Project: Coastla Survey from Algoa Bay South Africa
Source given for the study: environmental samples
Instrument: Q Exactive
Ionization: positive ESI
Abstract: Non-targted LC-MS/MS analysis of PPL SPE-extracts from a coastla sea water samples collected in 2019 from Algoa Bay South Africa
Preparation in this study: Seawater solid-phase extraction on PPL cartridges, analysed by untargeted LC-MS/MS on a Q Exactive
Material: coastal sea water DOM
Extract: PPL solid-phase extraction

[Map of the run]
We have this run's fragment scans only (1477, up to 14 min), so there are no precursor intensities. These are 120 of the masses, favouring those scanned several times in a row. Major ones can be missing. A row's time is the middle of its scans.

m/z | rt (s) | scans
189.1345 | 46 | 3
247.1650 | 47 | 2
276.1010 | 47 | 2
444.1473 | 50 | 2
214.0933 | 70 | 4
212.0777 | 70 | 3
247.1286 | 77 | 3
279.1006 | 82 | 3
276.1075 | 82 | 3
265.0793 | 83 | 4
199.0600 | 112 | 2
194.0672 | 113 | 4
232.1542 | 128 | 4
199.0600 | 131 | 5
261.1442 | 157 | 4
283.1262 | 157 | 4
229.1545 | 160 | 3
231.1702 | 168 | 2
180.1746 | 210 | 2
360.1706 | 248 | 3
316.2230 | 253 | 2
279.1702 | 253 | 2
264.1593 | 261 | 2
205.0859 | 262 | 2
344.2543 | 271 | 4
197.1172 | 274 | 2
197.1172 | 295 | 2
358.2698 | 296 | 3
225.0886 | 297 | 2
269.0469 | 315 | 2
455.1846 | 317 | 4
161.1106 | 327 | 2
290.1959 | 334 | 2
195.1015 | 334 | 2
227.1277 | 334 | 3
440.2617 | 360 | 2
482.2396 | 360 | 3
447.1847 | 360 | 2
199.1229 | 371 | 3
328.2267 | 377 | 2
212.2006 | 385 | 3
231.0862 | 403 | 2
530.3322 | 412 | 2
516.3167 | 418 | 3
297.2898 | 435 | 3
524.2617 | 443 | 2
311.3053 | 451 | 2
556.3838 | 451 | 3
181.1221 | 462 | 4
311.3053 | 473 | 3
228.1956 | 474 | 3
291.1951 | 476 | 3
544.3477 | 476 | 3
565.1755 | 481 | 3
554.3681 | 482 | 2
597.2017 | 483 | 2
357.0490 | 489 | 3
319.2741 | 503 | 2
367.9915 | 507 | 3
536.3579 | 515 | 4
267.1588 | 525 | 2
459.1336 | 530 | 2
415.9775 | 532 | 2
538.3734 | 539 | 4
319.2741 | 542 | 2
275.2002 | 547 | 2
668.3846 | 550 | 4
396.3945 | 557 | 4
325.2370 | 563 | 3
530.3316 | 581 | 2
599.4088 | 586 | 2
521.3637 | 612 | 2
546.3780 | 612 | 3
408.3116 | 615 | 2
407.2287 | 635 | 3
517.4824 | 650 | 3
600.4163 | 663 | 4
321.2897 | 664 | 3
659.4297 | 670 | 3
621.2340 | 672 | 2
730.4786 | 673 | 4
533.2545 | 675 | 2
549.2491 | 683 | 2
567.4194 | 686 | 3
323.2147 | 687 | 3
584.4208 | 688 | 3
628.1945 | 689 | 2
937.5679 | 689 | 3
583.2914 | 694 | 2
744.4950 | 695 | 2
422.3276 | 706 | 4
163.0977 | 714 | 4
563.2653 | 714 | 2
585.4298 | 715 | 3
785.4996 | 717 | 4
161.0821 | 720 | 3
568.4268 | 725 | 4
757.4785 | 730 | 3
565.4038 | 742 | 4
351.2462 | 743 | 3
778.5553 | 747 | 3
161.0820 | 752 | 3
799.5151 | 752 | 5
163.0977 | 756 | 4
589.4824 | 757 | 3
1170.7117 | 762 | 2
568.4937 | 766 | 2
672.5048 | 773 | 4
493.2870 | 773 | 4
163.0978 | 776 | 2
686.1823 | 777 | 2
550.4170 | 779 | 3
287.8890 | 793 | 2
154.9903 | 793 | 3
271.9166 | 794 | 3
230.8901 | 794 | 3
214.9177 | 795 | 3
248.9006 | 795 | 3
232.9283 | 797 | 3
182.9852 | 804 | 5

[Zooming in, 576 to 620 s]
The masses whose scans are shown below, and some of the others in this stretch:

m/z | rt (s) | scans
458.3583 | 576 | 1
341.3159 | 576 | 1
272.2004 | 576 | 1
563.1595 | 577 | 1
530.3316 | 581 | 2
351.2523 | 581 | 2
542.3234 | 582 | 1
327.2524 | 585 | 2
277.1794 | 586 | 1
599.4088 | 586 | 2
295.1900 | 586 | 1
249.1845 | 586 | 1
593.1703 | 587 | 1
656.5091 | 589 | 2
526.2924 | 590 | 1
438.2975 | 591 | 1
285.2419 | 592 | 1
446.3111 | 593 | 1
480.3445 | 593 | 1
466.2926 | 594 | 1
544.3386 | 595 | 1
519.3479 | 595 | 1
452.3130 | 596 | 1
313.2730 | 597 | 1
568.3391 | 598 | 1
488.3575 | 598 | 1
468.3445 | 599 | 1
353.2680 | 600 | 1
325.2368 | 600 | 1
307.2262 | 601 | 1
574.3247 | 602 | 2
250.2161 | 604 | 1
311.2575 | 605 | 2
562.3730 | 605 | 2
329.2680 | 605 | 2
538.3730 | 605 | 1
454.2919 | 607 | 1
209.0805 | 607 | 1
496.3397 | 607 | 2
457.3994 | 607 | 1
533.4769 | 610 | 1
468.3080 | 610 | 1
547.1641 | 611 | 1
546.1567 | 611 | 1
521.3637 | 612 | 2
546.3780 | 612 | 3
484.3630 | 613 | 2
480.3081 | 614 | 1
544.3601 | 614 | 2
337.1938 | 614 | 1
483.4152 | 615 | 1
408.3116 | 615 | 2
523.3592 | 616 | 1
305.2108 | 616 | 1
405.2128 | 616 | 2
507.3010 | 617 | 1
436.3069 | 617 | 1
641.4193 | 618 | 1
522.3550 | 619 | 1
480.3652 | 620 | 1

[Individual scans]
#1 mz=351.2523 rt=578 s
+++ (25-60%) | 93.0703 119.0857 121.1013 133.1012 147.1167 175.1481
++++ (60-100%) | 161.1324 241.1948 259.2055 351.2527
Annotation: Ion formula C21H35O4+; adduct and structure open. Confidence 1.00.
Peaks: 93.0703 C7H9+ | 119.0857 C9H11+ | 121.1013 C9H13+ | 133.1012 C10H13+ | 147.1167 C11H15+ | 161.1324 C12H17+ (C9H18O4 lost) | 175.1481 C13H19+ (C8H16O4 lost) | 241.1948 C18H25+ | 259.2055 C18H27O+ (C3H8O3 lost) | 351.2527 precursor

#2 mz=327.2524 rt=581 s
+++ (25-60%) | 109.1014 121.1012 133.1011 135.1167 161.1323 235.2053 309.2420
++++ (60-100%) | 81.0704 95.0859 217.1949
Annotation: A weak lead: MG 16:2, C19H34O4, [M+H]+. Confidence 0.68.
Peaks: 81.0704 C6H9+ | 95.0859 C7H11+ | 109.1014 C8H13+ | 121.1012 C9H13+ | 133.1011 C10H13+ | 135.1167 C10H15+ (C9H20O4 lost) | 161.1323 C12H17+ | 217.1949 C16H25+ | 235.2053 C16H27O+ (C3H8O3 lost) | 309.2420 C19H33O3+ (H2O lost)

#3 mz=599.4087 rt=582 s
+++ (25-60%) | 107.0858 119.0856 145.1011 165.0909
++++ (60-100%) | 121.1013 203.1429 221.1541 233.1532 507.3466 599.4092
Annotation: Ion formula C40H55O4+; adduct and structure open. Confidence 0.99. Class: Prenol lipids.
Peaks: 107.0858 C8H11+ | 119.0856 C9H11+ | 121.1013 C9H13+ | 145.1011 C11H13+ | 165.0909 C10H13O2+ | 203.1429 C14H19O+ | 221.1541 C14H21O2+ | 233.1532 C15H21O2+ | 507.3466 C33H47O4+ (C7H8 lost) | 599.4092 precursor

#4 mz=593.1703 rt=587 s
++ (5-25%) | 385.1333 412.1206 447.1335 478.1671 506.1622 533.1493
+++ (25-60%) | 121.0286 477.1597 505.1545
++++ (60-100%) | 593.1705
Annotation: Neutral losses: C2H4O2 to 533.1493. Ranked ion formulas (unconfirmed): C37H25N2O6+ 0.46.

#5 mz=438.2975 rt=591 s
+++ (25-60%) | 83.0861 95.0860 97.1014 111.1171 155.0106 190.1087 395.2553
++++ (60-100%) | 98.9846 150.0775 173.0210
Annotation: Ion formula C21H45NO6P+; adduct and structure open. Confidence 1.00.
Peaks: 83.0861 C6H11+ | 95.0860 C7H11+ | 97.1014 C7H13+ | 98.9846 H4O4P+ | 111.1171 C8H15+ | 155.0106 C3H8O5P+ | 173.0210 C3H10O6P+ | 395.2553 C19H40O6P+ (C2H5N lost)

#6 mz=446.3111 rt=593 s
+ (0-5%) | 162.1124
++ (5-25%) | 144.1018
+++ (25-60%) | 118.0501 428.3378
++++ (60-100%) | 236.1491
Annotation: Tentative composition C23H44NO7+. Confidence 0.60.
Peaks: 118.0501 C4H8NO3+ | 144.1018 C7H14NO2+ | 236.1491 C10H22NO5+

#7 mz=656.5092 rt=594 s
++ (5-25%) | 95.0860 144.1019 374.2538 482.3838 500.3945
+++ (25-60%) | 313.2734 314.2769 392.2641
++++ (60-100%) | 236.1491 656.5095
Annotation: Tentative composition C37H70NO8+. Confidence 0.57.
Peaks: 95.0860 C7H11+ | 236.1491 C10H22NO5+ | 313.2734 C19H37O3+ | 374.2538 C19H36NO6+ | 392.2641 C19H38NO7+ | 482.3838 C28H52NO5+ (C9H18O3 lost) | 500.3945 C28H54NO6+ (C9H16O2 lost) | 656.5095 precursor

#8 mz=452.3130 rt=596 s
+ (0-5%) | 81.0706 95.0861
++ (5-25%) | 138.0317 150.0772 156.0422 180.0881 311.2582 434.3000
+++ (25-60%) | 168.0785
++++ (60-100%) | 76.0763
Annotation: Small ions: 150.0772 C6H8N5+, 76.0763 C3H10NO+.

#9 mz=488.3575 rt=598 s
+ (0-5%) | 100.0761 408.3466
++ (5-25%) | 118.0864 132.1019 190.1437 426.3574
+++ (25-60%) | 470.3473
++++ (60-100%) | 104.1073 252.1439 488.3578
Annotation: Tentatively CCCCCCC=CCCCCCCCC(=O)OCC(O)COC(OCC[N+](C)(C)C)C(=O)[O-] or a related isomer (C26H49NO7, [M+H]+). Confidence 0.65. Class: Organonitrogen compounds.
Peaks: 104.1073 C5H14NO+ | 118.0864 C5H12NO2+ | 132.1019 C6H14NO2+ | 190.1437 C9H20NO3+ | 252.1439 C10H22NO6+ | 426.3574 C25H48NO4+ (CH2O3 lost) | 470.3473 C26H48NO6+ (H2O lost) | 488.3578 precursor

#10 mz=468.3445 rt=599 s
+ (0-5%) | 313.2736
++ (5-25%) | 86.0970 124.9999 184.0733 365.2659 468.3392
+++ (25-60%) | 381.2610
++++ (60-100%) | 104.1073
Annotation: Likely the lipid LPC O-15:0 (C23H50NO6P, [M+H]+). Confidence 0.81.
Peaks: 86.0970 C5H12N+ | 104.1073 C5H14NO+ | 124.9999 C2H6O4P+ | 184.0733 C5H15NO4P+

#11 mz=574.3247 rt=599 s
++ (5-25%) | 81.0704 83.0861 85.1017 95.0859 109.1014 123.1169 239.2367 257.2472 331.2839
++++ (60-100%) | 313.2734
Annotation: A weak lead: SQMG 16:0, C25H48O11S, [M+NH4]+. Confidence 0.59.
Peaks: 81.0704 C6H9+ | 83.0861 C6H11+ | 85.1017 C6H13+ | 95.0859 C7H11+ | 109.1014 C8H13+ | 123.1169 C9H15+ | 239.2367 C16H31O+ | 257.2472 C16H33O2+ | 313.2734 C19H37O3+ | 331.2839 C19H39O4+

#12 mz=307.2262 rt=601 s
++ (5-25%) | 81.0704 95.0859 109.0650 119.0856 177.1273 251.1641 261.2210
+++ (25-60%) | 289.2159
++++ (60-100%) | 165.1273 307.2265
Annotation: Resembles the [M+H-H2O]+ spectrum of FA 18:3;O (m/z 277.2162); the precursor differs by +CH2O. That gives C19H31O3+. Treat the relationship as a lead only.
Peaks: 81.0704 C6H9+ | 95.0859 C7H11+ | 109.0650 C7H9O+ (C12H22O2 lost) | 119.0856 C9H11+ (C10H20O3 lost) | 165.1273 C11H17O+ (C8H14O2 lost) | 177.1273 C12H17O+ (C7H14O2 lost) | 251.1641 C15H23O3+ (C4H8 lost) | 261.2210 C18H29O+ (CH2O2 lost) | 289.2159 C19H29O2+ (H2O lost) | 307.2265 precursor

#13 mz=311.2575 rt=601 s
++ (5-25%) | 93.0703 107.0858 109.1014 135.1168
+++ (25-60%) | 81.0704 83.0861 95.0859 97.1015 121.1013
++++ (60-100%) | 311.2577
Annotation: Ion formula C19H35O3+; adduct and structure open. Confidence 1.00.
Peaks: 81.0704 C6H9+ | 83.0861 C6H11+ | 93.0703 C7H9+ | 95.0859 C7H11+ | 97.1015 C7H13+ | 107.0858 C8H11+ | 109.1014 C8H13+ | 121.1013 C9H13+ (C10H22O3 lost) | 135.1168 C10H15+ (C9H20O3 lost) | 311.2577 precursor

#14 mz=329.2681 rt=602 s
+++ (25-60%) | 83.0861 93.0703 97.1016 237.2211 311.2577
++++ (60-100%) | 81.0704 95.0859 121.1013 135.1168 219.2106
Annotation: Ion formula C19H37O4+; adduct and structure open. Confidence 1.00.
Peaks: 81.0704 C6H9+ | 83.0861 C6H11+ | 93.0703 C7H9+ | 95.0859 C7H11+ | 97.1016 C7H13+ | 121.1013 C9H13+ | 135.1168 C10H15+ | 219.2106 C16H27+ | 237.2211 C16H29O+ (C3H8O3 lost) | 311.2577 C19H35O3+ (H2O lost)

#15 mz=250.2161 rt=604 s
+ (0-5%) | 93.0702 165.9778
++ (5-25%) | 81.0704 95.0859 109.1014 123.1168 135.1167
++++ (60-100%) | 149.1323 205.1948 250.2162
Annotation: Ion formula C16H28NO+; adduct and structure open. Confidence 1.00.
Peaks: 81.0704 C6H9+ (C10H19NO lost) | 95.0859 C7H11+ (C9H17NO lost) | 109.1014 C8H13+ (C8H15NO lost) | 123.1168 C9H15+ (C7H13NO lost) | 135.1167 C10H15+ (C6H13NO lost) | 149.1323 C11H17+ (C5H11NO lost) | 205.1948 C15H25+ (CH3NO lost) | 250.2162 precursor

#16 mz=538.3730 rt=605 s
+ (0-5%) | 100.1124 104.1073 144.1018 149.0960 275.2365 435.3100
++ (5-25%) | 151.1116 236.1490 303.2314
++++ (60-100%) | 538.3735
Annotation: Tentative composition C30H52NO7+.
Peaks: 100.1124 C6H14N+ | 104.1073 C5H14NO+ | 144.1018 C7H14NO2+ | 149.0960 C10H13O+ | 151.1116 C10H15O+ | 236.1490 C10H22NO5+ | 275.2365 C19H31O+ | 303.2314 C20H31O2+ | 435.3100 C26H43O5+ (C4H9NO2 lost) | 538.3735 precursor

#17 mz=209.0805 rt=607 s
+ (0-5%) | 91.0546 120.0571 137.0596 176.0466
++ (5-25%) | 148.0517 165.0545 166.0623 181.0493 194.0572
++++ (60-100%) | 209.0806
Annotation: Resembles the [M+H]+ spectrum of 4-Allylpyrocatechol (C=CCc1ccc(O)c(O)c1, m/z 151.0754); the precursor differs by +C2H2O2. That gives C11H12O4 ([M+H]+). The link is tentative.
Peaks: 91.0546 C7H7+ (C4H6O4 lost) | 137.0596 C8H9O2+ (C3H4O2 lost) | 148.0517 C9H8O2+• | 165.0545 C9H9O3+ (C2H4O lost) | 166.0623 C9H10O3+• | 176.0466 C10H8O3+• | 181.0493 C9H9O4+ (C2H4 lost) | 194.0572 C10H10O4+• | 209.0806 precursor

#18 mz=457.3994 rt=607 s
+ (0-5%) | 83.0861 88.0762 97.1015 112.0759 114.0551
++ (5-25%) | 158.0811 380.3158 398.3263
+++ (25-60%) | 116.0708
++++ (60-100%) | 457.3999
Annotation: Ion formula C26H53N2O4+; adduct and structure open. Confidence 0.99.
Peaks: 88.0762 C4H10NO+ | 112.0759 C6H10NO+ | 116.0708 C5H10NO2+ | 158.0811 C7H12NO3+ | 380.3158 C23H42NO3+ | 398.3263 C23H44NO4+ (C3H9N lost) | 457.3999 precursor

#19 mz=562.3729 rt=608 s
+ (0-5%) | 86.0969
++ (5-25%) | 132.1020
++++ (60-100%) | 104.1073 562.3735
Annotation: Tentatively LDGCC 22:6, CCC=CCC=CCC=CCC=CCC=CCC=CCCC(=O)OCC(O)COC(OCC[N+](C)(C)C)C(=O)[O-] or a related isomer (C32H51NO7, [M+H]+). Confidence 0.67.
Peaks: 104.1073 C5H14NO+ | 132.1020 C6H14NO2+ | 562.3735 precursor

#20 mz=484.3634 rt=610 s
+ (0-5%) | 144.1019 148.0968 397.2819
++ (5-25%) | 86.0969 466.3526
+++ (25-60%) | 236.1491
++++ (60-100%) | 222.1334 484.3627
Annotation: Level 3: LDGTS 17:2 | C27H49NO6 | [M+H]+.
Peaks: 148.0968 C6H14NO3+ | 222.1334 C9H20NO5+ | 236.1491 C10H22NO5+ | 466.3526 C27H48NO5+ (H2O lost) | 484.3627 precursor

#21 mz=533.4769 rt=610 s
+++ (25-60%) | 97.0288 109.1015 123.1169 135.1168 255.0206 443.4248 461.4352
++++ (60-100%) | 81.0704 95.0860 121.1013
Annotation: C31H65O6+; most likely C31H64O6 as [M+H]+. No structure assigned. Confidence 0.80.
Peaks: 81.0704 C6H9+ | 95.0860 C7H11+ | 97.0288 C5H5O2+ | 109.1015 C8H13+ | 121.1013 C9H13+ | 123.1169 C9H15+ | 135.1168 C10H15+ | 443.4248 C31H55O+ | 461.4352 C31H57O2+

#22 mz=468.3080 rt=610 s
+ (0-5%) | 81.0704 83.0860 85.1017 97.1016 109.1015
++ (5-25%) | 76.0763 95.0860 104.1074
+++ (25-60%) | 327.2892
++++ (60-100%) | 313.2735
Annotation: Ion formula C22H47NO7P+; adduct and structure open. Confidence 1.00. Class: Glycerophospholipids.
Peaks: 76.0763 C3H10NO+ | 81.0704 C6H9+ | 85.1017 C6H13+ | 95.0860 C7H11+ | 104.1074 C5H14NO+ | 109.1015 C8H13+ | 313.2735 C19H37O3+ (C3H10NO4P lost) | 327.2892 C20H39O3+ (C2H8NO4P lost)

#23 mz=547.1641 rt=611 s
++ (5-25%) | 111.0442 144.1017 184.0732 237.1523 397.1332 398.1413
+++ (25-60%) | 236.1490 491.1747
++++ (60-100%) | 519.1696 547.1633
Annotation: Neutral losses: CO to 519.1696. Small ions: 144.1017 C7H14NO2+, 111.0442 C6H7O2+. Ranked ion formulas (unconfirmed): C28H27N4O6S+ 0.16.

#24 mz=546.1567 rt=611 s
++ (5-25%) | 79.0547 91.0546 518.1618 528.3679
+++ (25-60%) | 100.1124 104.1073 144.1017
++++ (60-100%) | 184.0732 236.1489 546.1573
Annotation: Neutral losses: CO to 518.1618. Small ions: 144.1017 C7H14NO2+, 104.1073 C5H14NO+, 100.1124 C6H14N+, 91.0546 C7H7+, 79.0547 C6H7+. Commonly read as 104.1073 (choline), 91.0546 (benzyl or tropylium), though other structures fit.

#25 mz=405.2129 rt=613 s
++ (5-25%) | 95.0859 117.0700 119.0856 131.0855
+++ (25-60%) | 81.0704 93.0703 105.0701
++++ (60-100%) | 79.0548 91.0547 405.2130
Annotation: Tentative composition C20H29N4O5+. This spectrum alone may not be enough to confirm it. Confidence 0.61.
Peaks: 79.0548 C6H7+ | 81.0704 C6H9+ | 91.0547 C7H7+ | 93.0703 C7H9+ | 95.0859 C7H11+ | 105.0701 C8H9+ | 117.0700 C9H9+ | 119.0856 C9H11+ | 131.0855 C10H11+ | 405.2130 precursor

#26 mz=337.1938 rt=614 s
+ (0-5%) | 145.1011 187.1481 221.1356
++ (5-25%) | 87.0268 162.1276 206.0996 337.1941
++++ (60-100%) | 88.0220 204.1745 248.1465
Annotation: Tentative composition C18H29N2O2S+. Confidence 0.53.
Peaks: 87.0268 C4H7S+ | 88.0220 C3H6NS+ | 145.1011 C11H13+ (C7H16N2O2S lost) | 162.1276 C11H16N+ (C7H13NO2S lost) | 187.1481 C14H19+ (C4H10N2O2S lost) | 204.1745 C14H22N+ (C4H7NO2S lost) | 206.0996 C12H16NS+ (C6H13NO2 lost) | 248.1465 C15H22NS+ (C3H7NO2 lost) | 337.1941 precursor

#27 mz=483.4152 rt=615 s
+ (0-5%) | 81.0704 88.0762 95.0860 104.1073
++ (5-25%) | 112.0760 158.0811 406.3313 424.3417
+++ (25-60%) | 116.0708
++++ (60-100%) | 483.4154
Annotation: Tentative composition C28H55N2O4+. Confidence 0.70. Class: Carboxylic acids and derivatives.
Peaks: 81.0704 C6H9+ | 88.0762 C4H10NO+ | 95.0860 C7H11+ | 104.1073 C5H14NO+ | 112.0760 C6H10NO+ | 116.0708 C5H10NO2+ | 158.0811 C7H12NO3+ | 406.3313 C25H44NO3+ | 424.3417 C25H46NO4+ (C3H9N lost) | 483.4154 precursor

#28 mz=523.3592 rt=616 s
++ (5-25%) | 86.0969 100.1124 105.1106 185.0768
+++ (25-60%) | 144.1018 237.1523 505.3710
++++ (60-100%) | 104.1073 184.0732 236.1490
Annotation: Tentative composition C26H53NO7P+. Confidence 0.89. Class: Glycerophospholipids. What was isolated is the M+1 isotope of that ion.

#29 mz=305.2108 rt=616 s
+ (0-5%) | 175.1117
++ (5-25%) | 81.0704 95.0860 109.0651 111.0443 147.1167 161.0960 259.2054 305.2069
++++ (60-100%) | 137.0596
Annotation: Ion formula C19H29O3+; adduct and structure open. Confidence 0.98.
Peaks: 81.0704 C6H9+ | 95.0860 C7H11+ | 109.0651 C7H9O+ (C12H20O2 lost) | 111.0443 C6H7O2+ (C13H22O lost) | 137.0596 C8H9O2+ (C11H20O lost) | 147.1167 C11H15+ (C8H14O3 lost) | 161.0960 C11H13O+ (C8H16O2 lost) | 175.1117 C12H15O+ (C7H14O2 lost) | 259.2054 C18H27O+ (CH2O2 lost)

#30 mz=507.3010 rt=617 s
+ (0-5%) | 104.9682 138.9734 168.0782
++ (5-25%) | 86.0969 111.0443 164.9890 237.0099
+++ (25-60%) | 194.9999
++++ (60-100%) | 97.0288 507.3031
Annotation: Small ions: 111.0443 C6H7O2+, 97.0288 C5H5O2+, 86.0969 C5H12N+.

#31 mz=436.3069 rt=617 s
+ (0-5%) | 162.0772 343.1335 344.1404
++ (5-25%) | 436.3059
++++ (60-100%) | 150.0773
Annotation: Tentative composition C26H38N5O+. Confidence 0.53.
Structure candidates for C26H38N5O [M]+, most likely first: 28% CC(=CCn1c[n+](C)c2ncnc(N)c21)CCC1(C)C(C)CCC2(C=O)C(C)=CCCC21 | 5% CC(=CCn1c[n+](C)c2ncnc(N)c21)CCC1(C)C(C)CCC2(C)C(C)=CC(=O)CC21 | 67% something else
Peaks: 150.0773 C6H8N5+ | 436.3059 precursor

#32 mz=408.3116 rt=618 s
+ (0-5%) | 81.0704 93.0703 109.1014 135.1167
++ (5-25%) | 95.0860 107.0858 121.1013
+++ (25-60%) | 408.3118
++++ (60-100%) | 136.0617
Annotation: C25H38N5+; most likely C25H37N5 as [M+H]+. No structure assigned. Confidence 0.87.
Structure candidates for C25H37N5 [M+H]+, most likely first: 7% C=C1CCC2C(C)(C)CCCC2(C)C1CCC(C)=CCn1cnc2ncnc(N)c21 (in silico) | 5% CC(C)=CCCC(C)=CCCC(C)=CCCC(C)=CCn1cnc2ncnc(N)c21 | 4% CC(=CCn1cnc2ncnc(N)c21)CCC1(C)C(C)CCC2(C)C(C)=CCCC21 (in silico) | 3% CC(=CCn1cnc2ncnc(N)c21)CCC1(C)C2=CCCC(C)(C)C2CCC1C (in silico) | 81% something else
Peaks: 81.0704 C6H9+ | 95.0860 C7H11+ | 107.0858 C8H11+ | 109.1014 C8H13+ | 121.1013 C9H13+ | 136.0617 C5H6N5+ | 408.3118 precursor

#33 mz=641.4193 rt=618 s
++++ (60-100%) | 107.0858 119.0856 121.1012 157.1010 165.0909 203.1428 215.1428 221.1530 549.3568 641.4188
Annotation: Ion formula C42H57O5+; adduct and structure open. Confidence 0.95.
Structure candidates for C42H58O6 [M+H-H2O]+, most likely first: 23% Fucoxanthin, CC(=O)OC1CC(C)(C)C(=C=CC(C)=CC=CC(C)=CC=CC=C(C)C=CC=C(C)C(=O)CC23OC2(C)CC(O)CC3(C)C)C(C)(O)C1 | 77% something else
Peaks: 107.0858 C8H11+ | 119.0856 C9H11+ | 121.1012 C9H13+ | 157.1010 C12H13+ | 165.0909 C10H13O2+ | 203.1428 C14H19O+ | 215.1428 C15H19O+ | 221.1530 C14H21O2+ | 549.3568 C35H49O5+ (C7H8 lost) | 641.4188 precursor

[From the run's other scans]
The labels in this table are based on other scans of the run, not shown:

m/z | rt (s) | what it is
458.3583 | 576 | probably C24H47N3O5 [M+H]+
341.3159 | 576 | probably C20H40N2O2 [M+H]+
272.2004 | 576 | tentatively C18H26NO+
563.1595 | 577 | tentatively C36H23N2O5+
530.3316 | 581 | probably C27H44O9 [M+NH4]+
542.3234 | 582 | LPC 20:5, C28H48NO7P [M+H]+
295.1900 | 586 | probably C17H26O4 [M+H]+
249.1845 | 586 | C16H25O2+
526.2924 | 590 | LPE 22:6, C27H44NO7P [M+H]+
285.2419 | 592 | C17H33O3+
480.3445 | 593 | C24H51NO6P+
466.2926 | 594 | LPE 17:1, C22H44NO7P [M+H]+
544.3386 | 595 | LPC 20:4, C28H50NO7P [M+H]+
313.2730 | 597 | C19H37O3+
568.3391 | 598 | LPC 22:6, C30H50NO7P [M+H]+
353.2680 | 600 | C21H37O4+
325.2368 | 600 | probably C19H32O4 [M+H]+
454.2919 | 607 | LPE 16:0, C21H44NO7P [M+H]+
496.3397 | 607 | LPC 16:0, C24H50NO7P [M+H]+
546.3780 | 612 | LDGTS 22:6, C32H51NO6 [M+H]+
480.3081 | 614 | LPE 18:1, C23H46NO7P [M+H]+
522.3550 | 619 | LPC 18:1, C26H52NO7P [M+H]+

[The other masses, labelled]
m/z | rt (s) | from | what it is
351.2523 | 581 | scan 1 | C21H35O4+
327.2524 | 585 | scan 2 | tentatively MG 16:2, C19H34O4 [M+H]+
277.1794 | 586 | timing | probably [M+H-H2O]+ of the molecule that gives 295.1900 (C17H26O4)
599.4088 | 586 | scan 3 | C40H55O4+
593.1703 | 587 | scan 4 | unassigned
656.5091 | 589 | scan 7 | tentatively C37H70NO8+
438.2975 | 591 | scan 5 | C21H45NO6P+
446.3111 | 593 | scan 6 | tentatively C23H44NO7+
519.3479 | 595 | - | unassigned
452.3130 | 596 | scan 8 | unassigned
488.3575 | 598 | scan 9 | tentatively CCCCCCC=CCCCCCCCC(=O)OCC(O)COC(OCC[N+](C)(C)C)C(=O)[O-] or an isomer, C26H49NO7 [M+H]+
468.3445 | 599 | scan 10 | likely LPC O-15:0, C23H50NO6P [M+H]+
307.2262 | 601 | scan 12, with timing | probably [M+H-H2O]+ of the molecule that gives 325.2368 (C19H32O4)
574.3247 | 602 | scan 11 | tentatively SQMG 16:0, C25H48O11S [M+NH4]+
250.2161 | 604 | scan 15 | C16H28NO+
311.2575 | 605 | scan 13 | C19H35O3+
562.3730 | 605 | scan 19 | tentatively LDGCC 22:6 or an isomer, C32H51NO7 [M+H]+
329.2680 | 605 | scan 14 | C19H37O4+
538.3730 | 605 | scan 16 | tentatively C30H52NO7+
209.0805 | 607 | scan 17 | probably C11H12O4 [M+H]+
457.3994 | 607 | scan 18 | C26H53N2O4+
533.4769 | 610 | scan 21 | probably C31H64O6 [M+H]+
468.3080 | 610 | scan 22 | C22H47NO7P+
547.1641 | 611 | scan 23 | unassigned
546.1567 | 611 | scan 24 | unassigned
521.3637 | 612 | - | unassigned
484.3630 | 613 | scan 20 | LDGTS 17:2, C27H49NO6 [M+H]+
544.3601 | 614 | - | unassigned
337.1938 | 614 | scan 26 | tentatively C18H29N2O2S+
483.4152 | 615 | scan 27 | tentatively C28H55N2O4+
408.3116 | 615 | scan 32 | probably C25H37N5 [M+H]+
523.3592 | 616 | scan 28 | perhaps an isotope peak of C26H53NO7P+
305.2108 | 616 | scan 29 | C19H29O3+
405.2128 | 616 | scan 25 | tentatively C20H29N4O5+
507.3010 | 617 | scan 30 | unassigned
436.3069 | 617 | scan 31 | tentatively C26H38N5O+
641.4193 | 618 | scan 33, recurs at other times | C42H57O5+ (perhaps background, or a peak's tail)
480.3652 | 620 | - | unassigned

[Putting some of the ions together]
- At 586 s, 2 masses probably come from one molecule, C17H26O4: 295.1900 [M+H]+ and 277.1794 [M+H-H2O]+.
- At 600 s, 2 masses probably come from one molecule, C19H32O4: 325.2368 [M+H]+ and 307.2262 [M+H-H2O]+.